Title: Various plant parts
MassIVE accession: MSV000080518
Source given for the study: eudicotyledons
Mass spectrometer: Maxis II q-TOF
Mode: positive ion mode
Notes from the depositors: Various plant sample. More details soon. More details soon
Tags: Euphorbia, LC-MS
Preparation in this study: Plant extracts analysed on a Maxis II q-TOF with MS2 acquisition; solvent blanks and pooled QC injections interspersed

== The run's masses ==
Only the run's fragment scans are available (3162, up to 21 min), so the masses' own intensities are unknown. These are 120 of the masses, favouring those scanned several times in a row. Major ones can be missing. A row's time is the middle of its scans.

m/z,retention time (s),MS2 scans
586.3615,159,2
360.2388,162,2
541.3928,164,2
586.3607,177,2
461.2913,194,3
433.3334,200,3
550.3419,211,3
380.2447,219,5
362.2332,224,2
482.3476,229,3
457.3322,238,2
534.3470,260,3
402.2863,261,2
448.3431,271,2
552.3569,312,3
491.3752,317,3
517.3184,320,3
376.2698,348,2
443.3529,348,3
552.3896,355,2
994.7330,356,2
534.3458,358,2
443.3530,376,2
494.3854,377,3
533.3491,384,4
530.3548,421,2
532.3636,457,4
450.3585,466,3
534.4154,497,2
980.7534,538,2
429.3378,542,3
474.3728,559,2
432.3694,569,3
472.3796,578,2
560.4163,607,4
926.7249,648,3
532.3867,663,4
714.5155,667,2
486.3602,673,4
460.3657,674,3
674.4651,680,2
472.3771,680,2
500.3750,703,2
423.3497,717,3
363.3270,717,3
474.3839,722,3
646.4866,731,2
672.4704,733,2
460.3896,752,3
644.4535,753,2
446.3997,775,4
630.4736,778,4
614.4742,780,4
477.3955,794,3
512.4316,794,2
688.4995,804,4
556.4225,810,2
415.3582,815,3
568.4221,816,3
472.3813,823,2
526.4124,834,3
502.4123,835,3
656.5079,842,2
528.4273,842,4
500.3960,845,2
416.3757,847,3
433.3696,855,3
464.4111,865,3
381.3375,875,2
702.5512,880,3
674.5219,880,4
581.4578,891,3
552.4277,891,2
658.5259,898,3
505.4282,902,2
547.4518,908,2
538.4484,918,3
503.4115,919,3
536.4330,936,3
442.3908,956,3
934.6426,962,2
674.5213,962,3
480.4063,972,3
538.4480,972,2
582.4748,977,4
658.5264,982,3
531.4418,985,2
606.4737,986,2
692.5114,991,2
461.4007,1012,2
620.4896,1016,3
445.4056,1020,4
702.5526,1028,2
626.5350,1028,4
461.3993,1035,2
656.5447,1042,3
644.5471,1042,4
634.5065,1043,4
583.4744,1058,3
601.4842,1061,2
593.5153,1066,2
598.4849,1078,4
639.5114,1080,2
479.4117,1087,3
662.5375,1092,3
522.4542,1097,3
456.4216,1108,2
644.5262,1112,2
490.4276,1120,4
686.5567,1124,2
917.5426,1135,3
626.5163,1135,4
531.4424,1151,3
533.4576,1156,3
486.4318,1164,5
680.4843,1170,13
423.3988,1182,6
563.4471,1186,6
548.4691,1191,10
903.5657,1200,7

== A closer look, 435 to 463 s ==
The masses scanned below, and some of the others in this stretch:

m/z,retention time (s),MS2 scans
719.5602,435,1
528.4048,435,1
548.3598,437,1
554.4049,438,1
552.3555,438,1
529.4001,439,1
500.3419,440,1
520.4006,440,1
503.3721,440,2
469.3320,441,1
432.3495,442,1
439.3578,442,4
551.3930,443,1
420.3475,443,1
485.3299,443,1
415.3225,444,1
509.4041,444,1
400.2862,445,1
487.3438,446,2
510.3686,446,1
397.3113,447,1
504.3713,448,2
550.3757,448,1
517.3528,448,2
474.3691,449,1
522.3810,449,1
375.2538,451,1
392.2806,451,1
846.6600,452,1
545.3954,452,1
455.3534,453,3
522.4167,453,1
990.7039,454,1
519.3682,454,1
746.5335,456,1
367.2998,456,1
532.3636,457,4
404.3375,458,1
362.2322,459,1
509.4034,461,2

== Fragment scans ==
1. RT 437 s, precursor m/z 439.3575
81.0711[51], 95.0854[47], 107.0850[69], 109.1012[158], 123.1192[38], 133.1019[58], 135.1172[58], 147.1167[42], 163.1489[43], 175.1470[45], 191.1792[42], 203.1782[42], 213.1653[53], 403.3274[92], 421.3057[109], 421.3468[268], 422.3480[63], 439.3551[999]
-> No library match. Formula: undetermined. Neutral losses: H2O to 421.3468. Fragments with one fitting formula: 109.1012 C8H13+, 95.0854 C7H11+, 81.0711 C6H9+.

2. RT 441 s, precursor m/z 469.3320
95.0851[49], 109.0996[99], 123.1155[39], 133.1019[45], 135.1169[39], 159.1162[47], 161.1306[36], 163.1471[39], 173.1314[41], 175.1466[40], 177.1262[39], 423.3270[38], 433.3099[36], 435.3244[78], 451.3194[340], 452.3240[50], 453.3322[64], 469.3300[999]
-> Ion formula C30H45O4+; adduct and structure open. Estimated probability 0.98.
Peak assignments:
- 95.0851 C7H11+
- 423.3270 C29H43O2+ (CH2O2 lost)
- 433.3099 C30H41O2+ (2 H2O lost)
- 451.3194 C30H43O3+ (H2O lost)
- 469.3300 precursor

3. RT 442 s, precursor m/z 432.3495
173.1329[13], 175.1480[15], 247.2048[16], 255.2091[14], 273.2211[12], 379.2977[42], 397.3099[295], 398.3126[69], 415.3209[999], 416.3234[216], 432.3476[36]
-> Likely formula C27H42O3 ([M+NH4]+, ion C27H46NO3+). Estimated probability 0.97. Class: Steroids and steroid derivatives.
Peak assignments:
- 397.3099 C27H41O2+ (H2O + NH3 lost)
- 415.3209 C27H43O3+ (NH3 lost)
- 432.3476 precursor

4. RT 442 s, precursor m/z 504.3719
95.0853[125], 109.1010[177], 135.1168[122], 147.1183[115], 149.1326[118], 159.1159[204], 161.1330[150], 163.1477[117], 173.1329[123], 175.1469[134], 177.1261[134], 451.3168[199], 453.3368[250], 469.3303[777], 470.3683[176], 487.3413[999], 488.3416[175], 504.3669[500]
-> Likely formula C30H46O5 ([M+NH4]+, ion C30H50NO5+). Estimated probability 0.94.
Peak assignments:
- 95.0853 C7H11+
- 109.1010 C8H13+
- 173.1329 C13H17+
- 469.3303 C30H45O4+ (H2O + NH3 lost)
- 487.3413 C30H47O5+ (NH3 lost)
- 488.3416 C29H46NO5+ (CH4 lost)
- 504.3669 precursor

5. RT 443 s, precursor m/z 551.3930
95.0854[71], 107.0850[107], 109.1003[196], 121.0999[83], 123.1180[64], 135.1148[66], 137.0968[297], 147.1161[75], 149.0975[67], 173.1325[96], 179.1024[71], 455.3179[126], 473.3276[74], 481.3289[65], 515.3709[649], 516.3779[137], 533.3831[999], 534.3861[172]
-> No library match. Tentative formulas, best first: C30H56NaO7+, score 0.80. If right, neutral C30H56O7, [M+Na]+. Under C30H56NaO7+: peaks explained: 533.3831 C30H54NaO6+, 173.1325 C13H17+, 149.0975 C10H13O+, 137.0968 C9H13O+, 107.0850 C8H11+, 95.0854 C7H11+. Neutral losses: H2O to 533.3831, 2 H2O to 515.3709.

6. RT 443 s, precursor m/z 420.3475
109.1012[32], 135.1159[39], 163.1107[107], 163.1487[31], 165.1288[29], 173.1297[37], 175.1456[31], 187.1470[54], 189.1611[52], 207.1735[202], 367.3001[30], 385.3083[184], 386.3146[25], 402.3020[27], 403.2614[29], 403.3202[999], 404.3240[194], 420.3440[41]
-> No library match. Tentative formulas, best first: C26H46NO3+, score 0.64. Neutral losses: NH3 to 403.3202.

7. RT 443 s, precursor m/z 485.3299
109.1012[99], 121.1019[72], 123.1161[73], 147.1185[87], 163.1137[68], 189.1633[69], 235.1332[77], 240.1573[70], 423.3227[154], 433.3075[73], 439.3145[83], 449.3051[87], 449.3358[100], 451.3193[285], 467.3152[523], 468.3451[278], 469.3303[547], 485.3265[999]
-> Ion formula C30H45O5+; adduct and structure open. A better scan would help confirm this.

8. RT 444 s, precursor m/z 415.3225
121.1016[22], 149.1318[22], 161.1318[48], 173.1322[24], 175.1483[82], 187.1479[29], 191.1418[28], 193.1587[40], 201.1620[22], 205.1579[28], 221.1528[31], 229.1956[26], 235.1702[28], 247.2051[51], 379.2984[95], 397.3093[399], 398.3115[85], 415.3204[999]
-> Likely formula C27H42O3 ([M+H]+, ion C27H43O3+). Estimated probability 0.86.
Peak assignments:
- 173.1322 C13H17+
- 187.1479 C14H19+
- 193.1587 C13H21O+
- 229.1956 C17H25+ (C10H18O3 lost)
- 235.1702 C15H23O2+ (C12H20O lost)
- 247.2051 C17H27O+ (C10H16O2 lost)
- 397.3093 C27H41O2+ (H2O lost)
- 415.3204 precursor

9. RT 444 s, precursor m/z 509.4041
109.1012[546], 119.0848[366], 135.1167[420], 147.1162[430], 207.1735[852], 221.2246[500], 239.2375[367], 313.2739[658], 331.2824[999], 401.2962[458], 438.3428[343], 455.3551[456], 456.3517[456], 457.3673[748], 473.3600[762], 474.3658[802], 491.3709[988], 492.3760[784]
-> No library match. Formula: undetermined. Neutral losses: NH3 to 492.3760, H2O + NH3 to 474.3658. Fragments with one fitting formula: 109.1012 C8H13+.

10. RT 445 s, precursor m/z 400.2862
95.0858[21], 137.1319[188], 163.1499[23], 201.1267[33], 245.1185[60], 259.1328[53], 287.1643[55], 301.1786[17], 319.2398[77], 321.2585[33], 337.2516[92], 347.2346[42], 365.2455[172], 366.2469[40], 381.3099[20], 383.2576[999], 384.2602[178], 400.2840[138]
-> Likely formula C25H34O3 ([M+NH4]+, ion C25H38NO3+). Estimated probability 0.94.
Peak assignments:
- 137.1319 C10H17+
- 245.1185 C15H17O3+ (C10H21N lost)
- 259.1328 C16H19O3+ (C9H19N lost)
- 287.1643 C18H23O3+ (C7H15N lost)
- 337.2516 C24H33O+ (CH5NO2 lost)
- 383.2576 C25H35O3+ (NH3 lost)
- 400.2840 precursor
Candidates for C25H34O3 [M+NH4]+, with the chance of each:
- CC1=C(CCC2(C)C3CCC(C=O)=CC3C2C2=CC(=O)OC2)C(C)(C)CCC1 0.07
- CC(=CCCC1=CCC(c2ccoc2)OC1=O)CCC1=C(C)CCCC1(C)C 0.06
- not listed 0.87

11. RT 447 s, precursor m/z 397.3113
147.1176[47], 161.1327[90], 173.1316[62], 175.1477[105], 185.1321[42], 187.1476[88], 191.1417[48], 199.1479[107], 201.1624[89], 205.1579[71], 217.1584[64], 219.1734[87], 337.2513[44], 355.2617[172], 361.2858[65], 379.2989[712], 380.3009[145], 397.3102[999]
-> Ion formula C27H41O2+; adduct and structure open. A better scan would help confirm this. Estimated probability 0.96.
Peak assignments:
- 185.1321 C14H17+
- 187.1476 C14H19+
- 199.1479 C15H19+ (C12H22O2 lost)
- 217.1584 C15H21O+ (C12H20O lost)
- 379.2989 C27H39O+ (H2O lost)
- 397.3102 precursor

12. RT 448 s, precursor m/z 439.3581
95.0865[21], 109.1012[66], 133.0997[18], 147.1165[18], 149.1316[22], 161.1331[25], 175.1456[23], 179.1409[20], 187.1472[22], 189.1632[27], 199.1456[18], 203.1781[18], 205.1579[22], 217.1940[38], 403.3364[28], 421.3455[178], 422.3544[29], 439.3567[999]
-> Ion formula C30H47O2+; adduct and structure open. A better scan would help confirm this. Estimated probability 0.98.
Peak assignments:
- 95.0865 C7H11+
- 109.1012 C8H13+
- 403.3364 C30H43+ (2 H2O lost)
- 421.3455 C30H45O+ (H2O lost)
- 422.3544 C30H46O+•
- 439.3567 precursor

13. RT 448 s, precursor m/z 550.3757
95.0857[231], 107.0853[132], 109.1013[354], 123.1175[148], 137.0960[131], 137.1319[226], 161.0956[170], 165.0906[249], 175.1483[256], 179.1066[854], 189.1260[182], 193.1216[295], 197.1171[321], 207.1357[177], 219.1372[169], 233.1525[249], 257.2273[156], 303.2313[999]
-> Tentative composition C31H52NO7+. Estimated probability 0.63.
Peak assignments:
- 95.0857 C7H11+
- 107.0853 C8H11+
- 109.1013 C8H13+
- 137.0960 C9H13O+
- 165.0906 C10H13O2+
- 179.1066 C11H15O2+
- 197.1171 C11H17O3+
- 257.2273 C19H29+
- 303.2313 C20H31O2+

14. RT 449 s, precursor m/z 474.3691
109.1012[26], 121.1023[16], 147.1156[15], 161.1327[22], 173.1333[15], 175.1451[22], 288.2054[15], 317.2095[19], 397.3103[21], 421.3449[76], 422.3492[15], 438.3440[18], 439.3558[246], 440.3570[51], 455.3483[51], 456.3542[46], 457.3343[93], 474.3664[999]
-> Tentative composition C30H49O4+. What was isolated is the M+1 isotope of that ion.

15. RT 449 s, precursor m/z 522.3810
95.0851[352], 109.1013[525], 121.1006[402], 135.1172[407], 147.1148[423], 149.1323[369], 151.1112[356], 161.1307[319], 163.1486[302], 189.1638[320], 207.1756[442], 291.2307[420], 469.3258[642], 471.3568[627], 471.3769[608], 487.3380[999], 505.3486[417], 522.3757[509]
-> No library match. Formula: undetermined. Fragments with one fitting formula: 109.1013 C8H13+.

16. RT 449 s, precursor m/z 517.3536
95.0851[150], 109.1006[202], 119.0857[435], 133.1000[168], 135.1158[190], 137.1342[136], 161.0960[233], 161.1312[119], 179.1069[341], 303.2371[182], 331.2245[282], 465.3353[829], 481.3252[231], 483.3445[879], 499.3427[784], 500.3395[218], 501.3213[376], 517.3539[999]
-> Tentative composition C31H49O6+.

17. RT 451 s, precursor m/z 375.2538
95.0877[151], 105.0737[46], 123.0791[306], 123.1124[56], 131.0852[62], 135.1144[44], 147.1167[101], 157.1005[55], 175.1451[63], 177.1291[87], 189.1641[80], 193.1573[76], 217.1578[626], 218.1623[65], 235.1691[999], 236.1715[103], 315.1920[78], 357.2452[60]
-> Ion formula C23H35O4+; adduct and structure open.

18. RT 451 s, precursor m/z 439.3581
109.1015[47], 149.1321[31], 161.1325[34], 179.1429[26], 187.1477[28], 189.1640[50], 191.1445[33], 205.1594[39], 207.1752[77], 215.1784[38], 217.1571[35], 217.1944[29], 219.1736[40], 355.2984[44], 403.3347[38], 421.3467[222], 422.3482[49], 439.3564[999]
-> Ion formula C30H47O2+; adduct and structure open. Estimated probability 0.99.
Peak assignments:
- 109.1015 C8H13+
- 179.1429 C12H19O+
- 187.1477 C14H19+
- 189.1640 C14H21+
- 191.1445 C13H19O+
- 205.1594 C14H21O+
- 207.1752 C14H23O+
- 421.3467 C30H45O+ (H2O lost)
- 439.3564 precursor

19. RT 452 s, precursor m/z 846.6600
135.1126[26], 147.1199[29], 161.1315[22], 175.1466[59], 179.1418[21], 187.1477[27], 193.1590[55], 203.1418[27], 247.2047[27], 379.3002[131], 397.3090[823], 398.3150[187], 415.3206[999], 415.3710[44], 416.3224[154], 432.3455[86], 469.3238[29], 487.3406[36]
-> Likely formula C27H42O3 ([2M+NH4]+, ion C54H88NO6+). This ion alone may not settle the call. Estimated probability 0.87.
Peak assignments:
- 193.1590 C13H21O+
- 379.3002 C27H39O+
- 397.3090 C27H41O2+
- 415.3206 C27H43O3+

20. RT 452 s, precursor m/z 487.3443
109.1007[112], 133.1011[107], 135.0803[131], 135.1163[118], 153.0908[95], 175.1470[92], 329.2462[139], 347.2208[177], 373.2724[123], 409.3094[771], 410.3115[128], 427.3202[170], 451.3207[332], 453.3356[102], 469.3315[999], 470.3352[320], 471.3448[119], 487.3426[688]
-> Ion formula C30H47O5+; adduct and structure open. Estimated probability 0.99.
Peak assignments:
- 109.1007 C8H13+
- 135.0803 C9H11O+
- 153.0908 C9H13O2+
- 347.2208 C21H31O4+ (C9H16O lost)
- 409.3094 C28H41O2+ (C2H6O3 lost)
- 427.3202 C28H43O3+ (C2H4O2 lost)
- 451.3207 C30H43O3+ (2 H2O lost)
- 469.3315 C30H45O4+ (H2O lost)
- 487.3426 precursor

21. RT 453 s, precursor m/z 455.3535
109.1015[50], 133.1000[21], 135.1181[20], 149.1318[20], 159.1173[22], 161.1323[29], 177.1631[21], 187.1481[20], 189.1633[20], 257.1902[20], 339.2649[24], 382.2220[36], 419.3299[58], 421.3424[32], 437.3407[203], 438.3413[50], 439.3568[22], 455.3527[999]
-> Likely formula C30H46O3 ([M+H]+, ion C30H47O3+). Estimated probability 0.78.
Peak assignments:
- 109.1015 C8H13+
- 187.1481 C14H19+
- 189.1633 C14H21+
- 257.1902 C18H25O+ (C12H22O2 lost)
- 419.3299 C30H43O+ (2 H2O lost)
- 437.3407 C30H45O2+ (H2O lost)
- 455.3527 precursor

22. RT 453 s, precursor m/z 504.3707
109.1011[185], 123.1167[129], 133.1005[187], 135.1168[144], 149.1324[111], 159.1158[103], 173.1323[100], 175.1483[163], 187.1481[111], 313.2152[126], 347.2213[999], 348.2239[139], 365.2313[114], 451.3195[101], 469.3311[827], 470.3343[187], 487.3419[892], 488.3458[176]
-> Likely formula C30H46O5 ([M+NH4]+, ion C30H50NO5+). Estimated probability 0.97.
Peak assignments:
- 109.1011 C8H13+
- 173.1323 C13H17+
- 187.1481 C14H19+
- 347.2213 C21H31O4+ (C9H19NO lost)
- 365.2313 C21H33O5+ (C9H17N lost)
- 451.3195 C30H43O3+ (2 H2O + NH3 lost)
- 469.3311 C30H45O4+ (H2O + NH3 lost)
- 487.3419 C30H47O5+ (NH3 lost)

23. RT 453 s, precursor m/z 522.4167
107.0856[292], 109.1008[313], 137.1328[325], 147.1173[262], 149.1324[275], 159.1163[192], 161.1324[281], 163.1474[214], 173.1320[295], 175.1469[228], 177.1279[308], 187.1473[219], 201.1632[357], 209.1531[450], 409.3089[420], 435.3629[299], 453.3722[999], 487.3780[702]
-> Tentative composition C31H56NO5+. Estimated probability 0.57.
Peak assignments:
- 107.0856 C8H11+
- 109.1008 C8H13+
- 137.1328 C10H17+
- 173.1320 C13H17+
- 177.1279 C12H17O+
- 201.1632 C15H21+
- 209.1531 C13H21O2+
- 409.3089 C28H41O2+
- 487.3780 C31H51O4+ (H2O + NH3 lost)

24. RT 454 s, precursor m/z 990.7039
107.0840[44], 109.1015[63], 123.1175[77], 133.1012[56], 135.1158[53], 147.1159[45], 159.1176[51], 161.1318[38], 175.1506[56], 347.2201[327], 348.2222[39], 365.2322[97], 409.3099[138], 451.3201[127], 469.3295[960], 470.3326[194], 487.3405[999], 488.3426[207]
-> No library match. Formula: undetermined. Fragments with one fitting formula: 109.1015 C8H13+.

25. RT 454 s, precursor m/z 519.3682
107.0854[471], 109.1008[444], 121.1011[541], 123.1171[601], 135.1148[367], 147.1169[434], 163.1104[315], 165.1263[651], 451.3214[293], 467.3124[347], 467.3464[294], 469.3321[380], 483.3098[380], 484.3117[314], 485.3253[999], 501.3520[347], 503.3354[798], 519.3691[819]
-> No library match. Formula: undetermined. Fragments with one fitting formula: 107.0854 C8H11+.

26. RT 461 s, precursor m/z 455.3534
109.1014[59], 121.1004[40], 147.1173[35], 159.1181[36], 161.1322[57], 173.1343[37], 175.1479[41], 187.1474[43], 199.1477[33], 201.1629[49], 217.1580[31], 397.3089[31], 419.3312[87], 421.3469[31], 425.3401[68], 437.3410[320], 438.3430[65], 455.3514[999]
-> Likely formula C30H46O3 ([M+H]+, ion C30H47O3+). Estimated probability 0.78.
Peak assignments:
- 109.1014 C8H13+
- 173.1343 C13H17+
- 199.1477 C15H19+
- 419.3312 C30H43O+ (2 H2O lost)
- 437.3410 C30H45O2+ (H2O lost)
- 455.3514 precursor

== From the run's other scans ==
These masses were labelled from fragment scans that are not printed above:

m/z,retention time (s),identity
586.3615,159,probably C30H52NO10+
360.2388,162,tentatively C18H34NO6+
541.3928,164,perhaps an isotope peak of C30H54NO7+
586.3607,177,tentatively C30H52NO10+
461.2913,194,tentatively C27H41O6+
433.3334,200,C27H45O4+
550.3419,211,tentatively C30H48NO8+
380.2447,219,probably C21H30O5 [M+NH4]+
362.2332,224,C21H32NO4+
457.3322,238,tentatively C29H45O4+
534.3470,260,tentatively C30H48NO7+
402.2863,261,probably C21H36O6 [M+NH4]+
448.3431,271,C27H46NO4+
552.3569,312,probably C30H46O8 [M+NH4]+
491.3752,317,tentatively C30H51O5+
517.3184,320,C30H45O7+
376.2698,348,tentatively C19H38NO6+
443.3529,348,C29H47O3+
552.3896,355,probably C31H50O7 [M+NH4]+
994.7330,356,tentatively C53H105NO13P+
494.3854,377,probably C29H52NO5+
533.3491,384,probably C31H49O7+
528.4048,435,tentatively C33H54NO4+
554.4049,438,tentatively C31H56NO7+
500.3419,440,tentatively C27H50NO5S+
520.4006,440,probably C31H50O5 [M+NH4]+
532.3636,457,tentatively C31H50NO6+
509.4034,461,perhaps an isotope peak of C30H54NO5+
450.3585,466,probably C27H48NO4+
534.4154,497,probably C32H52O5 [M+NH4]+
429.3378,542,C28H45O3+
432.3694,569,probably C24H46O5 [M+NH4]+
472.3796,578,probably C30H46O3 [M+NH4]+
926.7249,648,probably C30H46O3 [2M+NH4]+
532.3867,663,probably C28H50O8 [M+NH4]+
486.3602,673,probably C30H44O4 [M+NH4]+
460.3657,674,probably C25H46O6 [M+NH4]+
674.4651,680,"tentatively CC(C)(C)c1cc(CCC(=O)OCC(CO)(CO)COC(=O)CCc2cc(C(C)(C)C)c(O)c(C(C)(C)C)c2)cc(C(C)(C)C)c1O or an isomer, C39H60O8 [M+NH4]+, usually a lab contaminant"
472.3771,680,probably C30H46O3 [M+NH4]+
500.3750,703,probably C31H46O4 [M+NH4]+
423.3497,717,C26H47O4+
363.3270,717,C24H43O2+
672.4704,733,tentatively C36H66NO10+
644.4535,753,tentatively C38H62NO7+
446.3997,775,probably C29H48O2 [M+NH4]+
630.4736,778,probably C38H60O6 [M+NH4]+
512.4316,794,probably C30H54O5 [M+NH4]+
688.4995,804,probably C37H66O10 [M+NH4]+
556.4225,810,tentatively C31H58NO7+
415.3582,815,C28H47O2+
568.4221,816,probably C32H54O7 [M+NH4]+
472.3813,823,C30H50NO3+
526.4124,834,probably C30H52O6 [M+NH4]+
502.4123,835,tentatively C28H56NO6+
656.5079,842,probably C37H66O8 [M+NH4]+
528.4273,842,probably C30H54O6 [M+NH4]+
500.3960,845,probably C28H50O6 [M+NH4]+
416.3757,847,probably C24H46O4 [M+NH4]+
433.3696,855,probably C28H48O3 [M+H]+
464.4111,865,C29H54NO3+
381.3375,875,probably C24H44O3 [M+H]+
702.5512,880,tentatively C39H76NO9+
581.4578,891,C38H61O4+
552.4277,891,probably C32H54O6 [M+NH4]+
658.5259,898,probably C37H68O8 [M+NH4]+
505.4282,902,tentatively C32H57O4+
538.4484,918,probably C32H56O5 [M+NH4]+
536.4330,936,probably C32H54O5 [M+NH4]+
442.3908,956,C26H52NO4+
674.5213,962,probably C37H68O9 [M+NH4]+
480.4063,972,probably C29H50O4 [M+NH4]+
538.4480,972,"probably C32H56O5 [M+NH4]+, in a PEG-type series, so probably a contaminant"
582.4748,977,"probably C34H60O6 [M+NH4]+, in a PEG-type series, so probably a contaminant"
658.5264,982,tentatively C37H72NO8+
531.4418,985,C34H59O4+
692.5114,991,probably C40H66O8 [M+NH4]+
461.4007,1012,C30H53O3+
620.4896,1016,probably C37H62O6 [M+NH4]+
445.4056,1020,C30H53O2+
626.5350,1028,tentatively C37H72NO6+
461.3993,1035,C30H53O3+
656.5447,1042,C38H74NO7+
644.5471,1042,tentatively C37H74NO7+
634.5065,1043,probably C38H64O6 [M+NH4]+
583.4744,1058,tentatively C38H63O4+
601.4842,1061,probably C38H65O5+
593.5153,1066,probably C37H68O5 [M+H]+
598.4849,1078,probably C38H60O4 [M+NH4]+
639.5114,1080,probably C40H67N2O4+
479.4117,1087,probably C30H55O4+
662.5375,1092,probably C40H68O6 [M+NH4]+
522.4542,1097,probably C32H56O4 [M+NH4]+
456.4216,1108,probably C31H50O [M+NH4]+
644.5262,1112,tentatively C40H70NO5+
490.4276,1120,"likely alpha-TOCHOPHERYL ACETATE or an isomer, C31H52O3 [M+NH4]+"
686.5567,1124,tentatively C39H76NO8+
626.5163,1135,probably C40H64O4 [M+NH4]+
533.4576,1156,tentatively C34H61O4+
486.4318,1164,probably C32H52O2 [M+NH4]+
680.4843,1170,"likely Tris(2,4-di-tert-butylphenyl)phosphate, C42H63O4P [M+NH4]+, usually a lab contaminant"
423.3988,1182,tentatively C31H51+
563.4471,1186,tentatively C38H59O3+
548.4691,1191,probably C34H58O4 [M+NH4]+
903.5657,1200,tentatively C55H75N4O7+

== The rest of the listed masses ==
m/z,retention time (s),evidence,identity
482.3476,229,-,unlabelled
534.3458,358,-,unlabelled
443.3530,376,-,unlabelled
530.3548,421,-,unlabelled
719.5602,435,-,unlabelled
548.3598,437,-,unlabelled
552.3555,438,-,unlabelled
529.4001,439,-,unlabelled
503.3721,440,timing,probably [M+H]+ of the molecule that gives 520.4006 (C31H50O5)
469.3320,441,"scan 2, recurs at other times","C30H45O4+ (perhaps background, or a peak's tail)"
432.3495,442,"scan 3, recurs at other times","probably C27H42O3 [M+NH4]+ (perhaps background, or a peak's tail)"
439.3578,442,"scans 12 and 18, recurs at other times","probably C30H47O2+ (perhaps background, or a peak's tail)"
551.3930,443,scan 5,unlabelled
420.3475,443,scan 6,unlabelled
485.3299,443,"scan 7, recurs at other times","probably C30H45O5+ (perhaps background, or a peak's tail)"
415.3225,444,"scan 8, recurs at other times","probably C27H42O3 [M+H]+ (perhaps background, or a peak's tail)"
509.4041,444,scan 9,unlabelled
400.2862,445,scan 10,probably C25H34O3 [M+NH4]+
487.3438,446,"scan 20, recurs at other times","C30H47O5+ (perhaps background, or a peak's tail)"
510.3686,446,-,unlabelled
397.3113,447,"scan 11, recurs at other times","probably C27H41O2+ (perhaps background, or a peak's tail)"
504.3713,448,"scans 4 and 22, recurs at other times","probably C30H46O5 [M+NH4]+ (perhaps background, or a peak's tail)"
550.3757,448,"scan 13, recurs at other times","tentatively C31H52NO7+ (perhaps background, or a peak's tail)"
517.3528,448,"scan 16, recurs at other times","tentatively C31H49O6+ (perhaps background, or a peak's tail)"
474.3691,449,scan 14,perhaps an isotope peak of C30H49O4+
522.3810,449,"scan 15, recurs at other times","unlabelled (perhaps background, or a peak's tail)"
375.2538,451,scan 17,probably C23H35O4+
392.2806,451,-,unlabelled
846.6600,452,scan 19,probably C27H42O3 [2M+NH4]+
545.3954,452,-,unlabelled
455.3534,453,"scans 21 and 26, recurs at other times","probably C30H46O3 [M+H]+ (perhaps background, or a peak's tail)"
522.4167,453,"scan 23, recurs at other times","tentatively C31H56NO5+ (perhaps background, or a peak's tail)"
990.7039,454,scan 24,unlabelled
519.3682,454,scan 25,unlabelled
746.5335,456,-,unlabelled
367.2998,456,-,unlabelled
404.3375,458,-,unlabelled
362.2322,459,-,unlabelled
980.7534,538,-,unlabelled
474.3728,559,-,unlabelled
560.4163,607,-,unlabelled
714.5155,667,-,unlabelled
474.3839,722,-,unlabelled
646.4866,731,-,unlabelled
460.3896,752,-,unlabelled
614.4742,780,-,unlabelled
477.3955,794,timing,probably [M+H-H2O]+ of the molecule that gives 512.4316 (C30H54O5)
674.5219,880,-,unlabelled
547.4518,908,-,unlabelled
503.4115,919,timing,probably [M+H-H2O]+ of the molecule that gives 538.4484 (C32H56O5)
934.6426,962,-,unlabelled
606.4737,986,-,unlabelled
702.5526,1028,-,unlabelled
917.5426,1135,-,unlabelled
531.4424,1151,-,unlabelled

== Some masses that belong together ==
- At 440 s, 2 masses probably come from one molecule, C31H50O5: 520.4006 [M+NH4]+ and 503.3721 [M+H]+.
- At 794 s, 2 masses probably come from one molecule, C30H54O5: 512.4316 [M+NH4]+ and 477.3955 [M+H-H2O]+.
- At 918 s, 2 masses probably come from one molecule, C32H56O5: 538.4484 [M+NH4]+ and 503.4115 [M+H-H2O]+.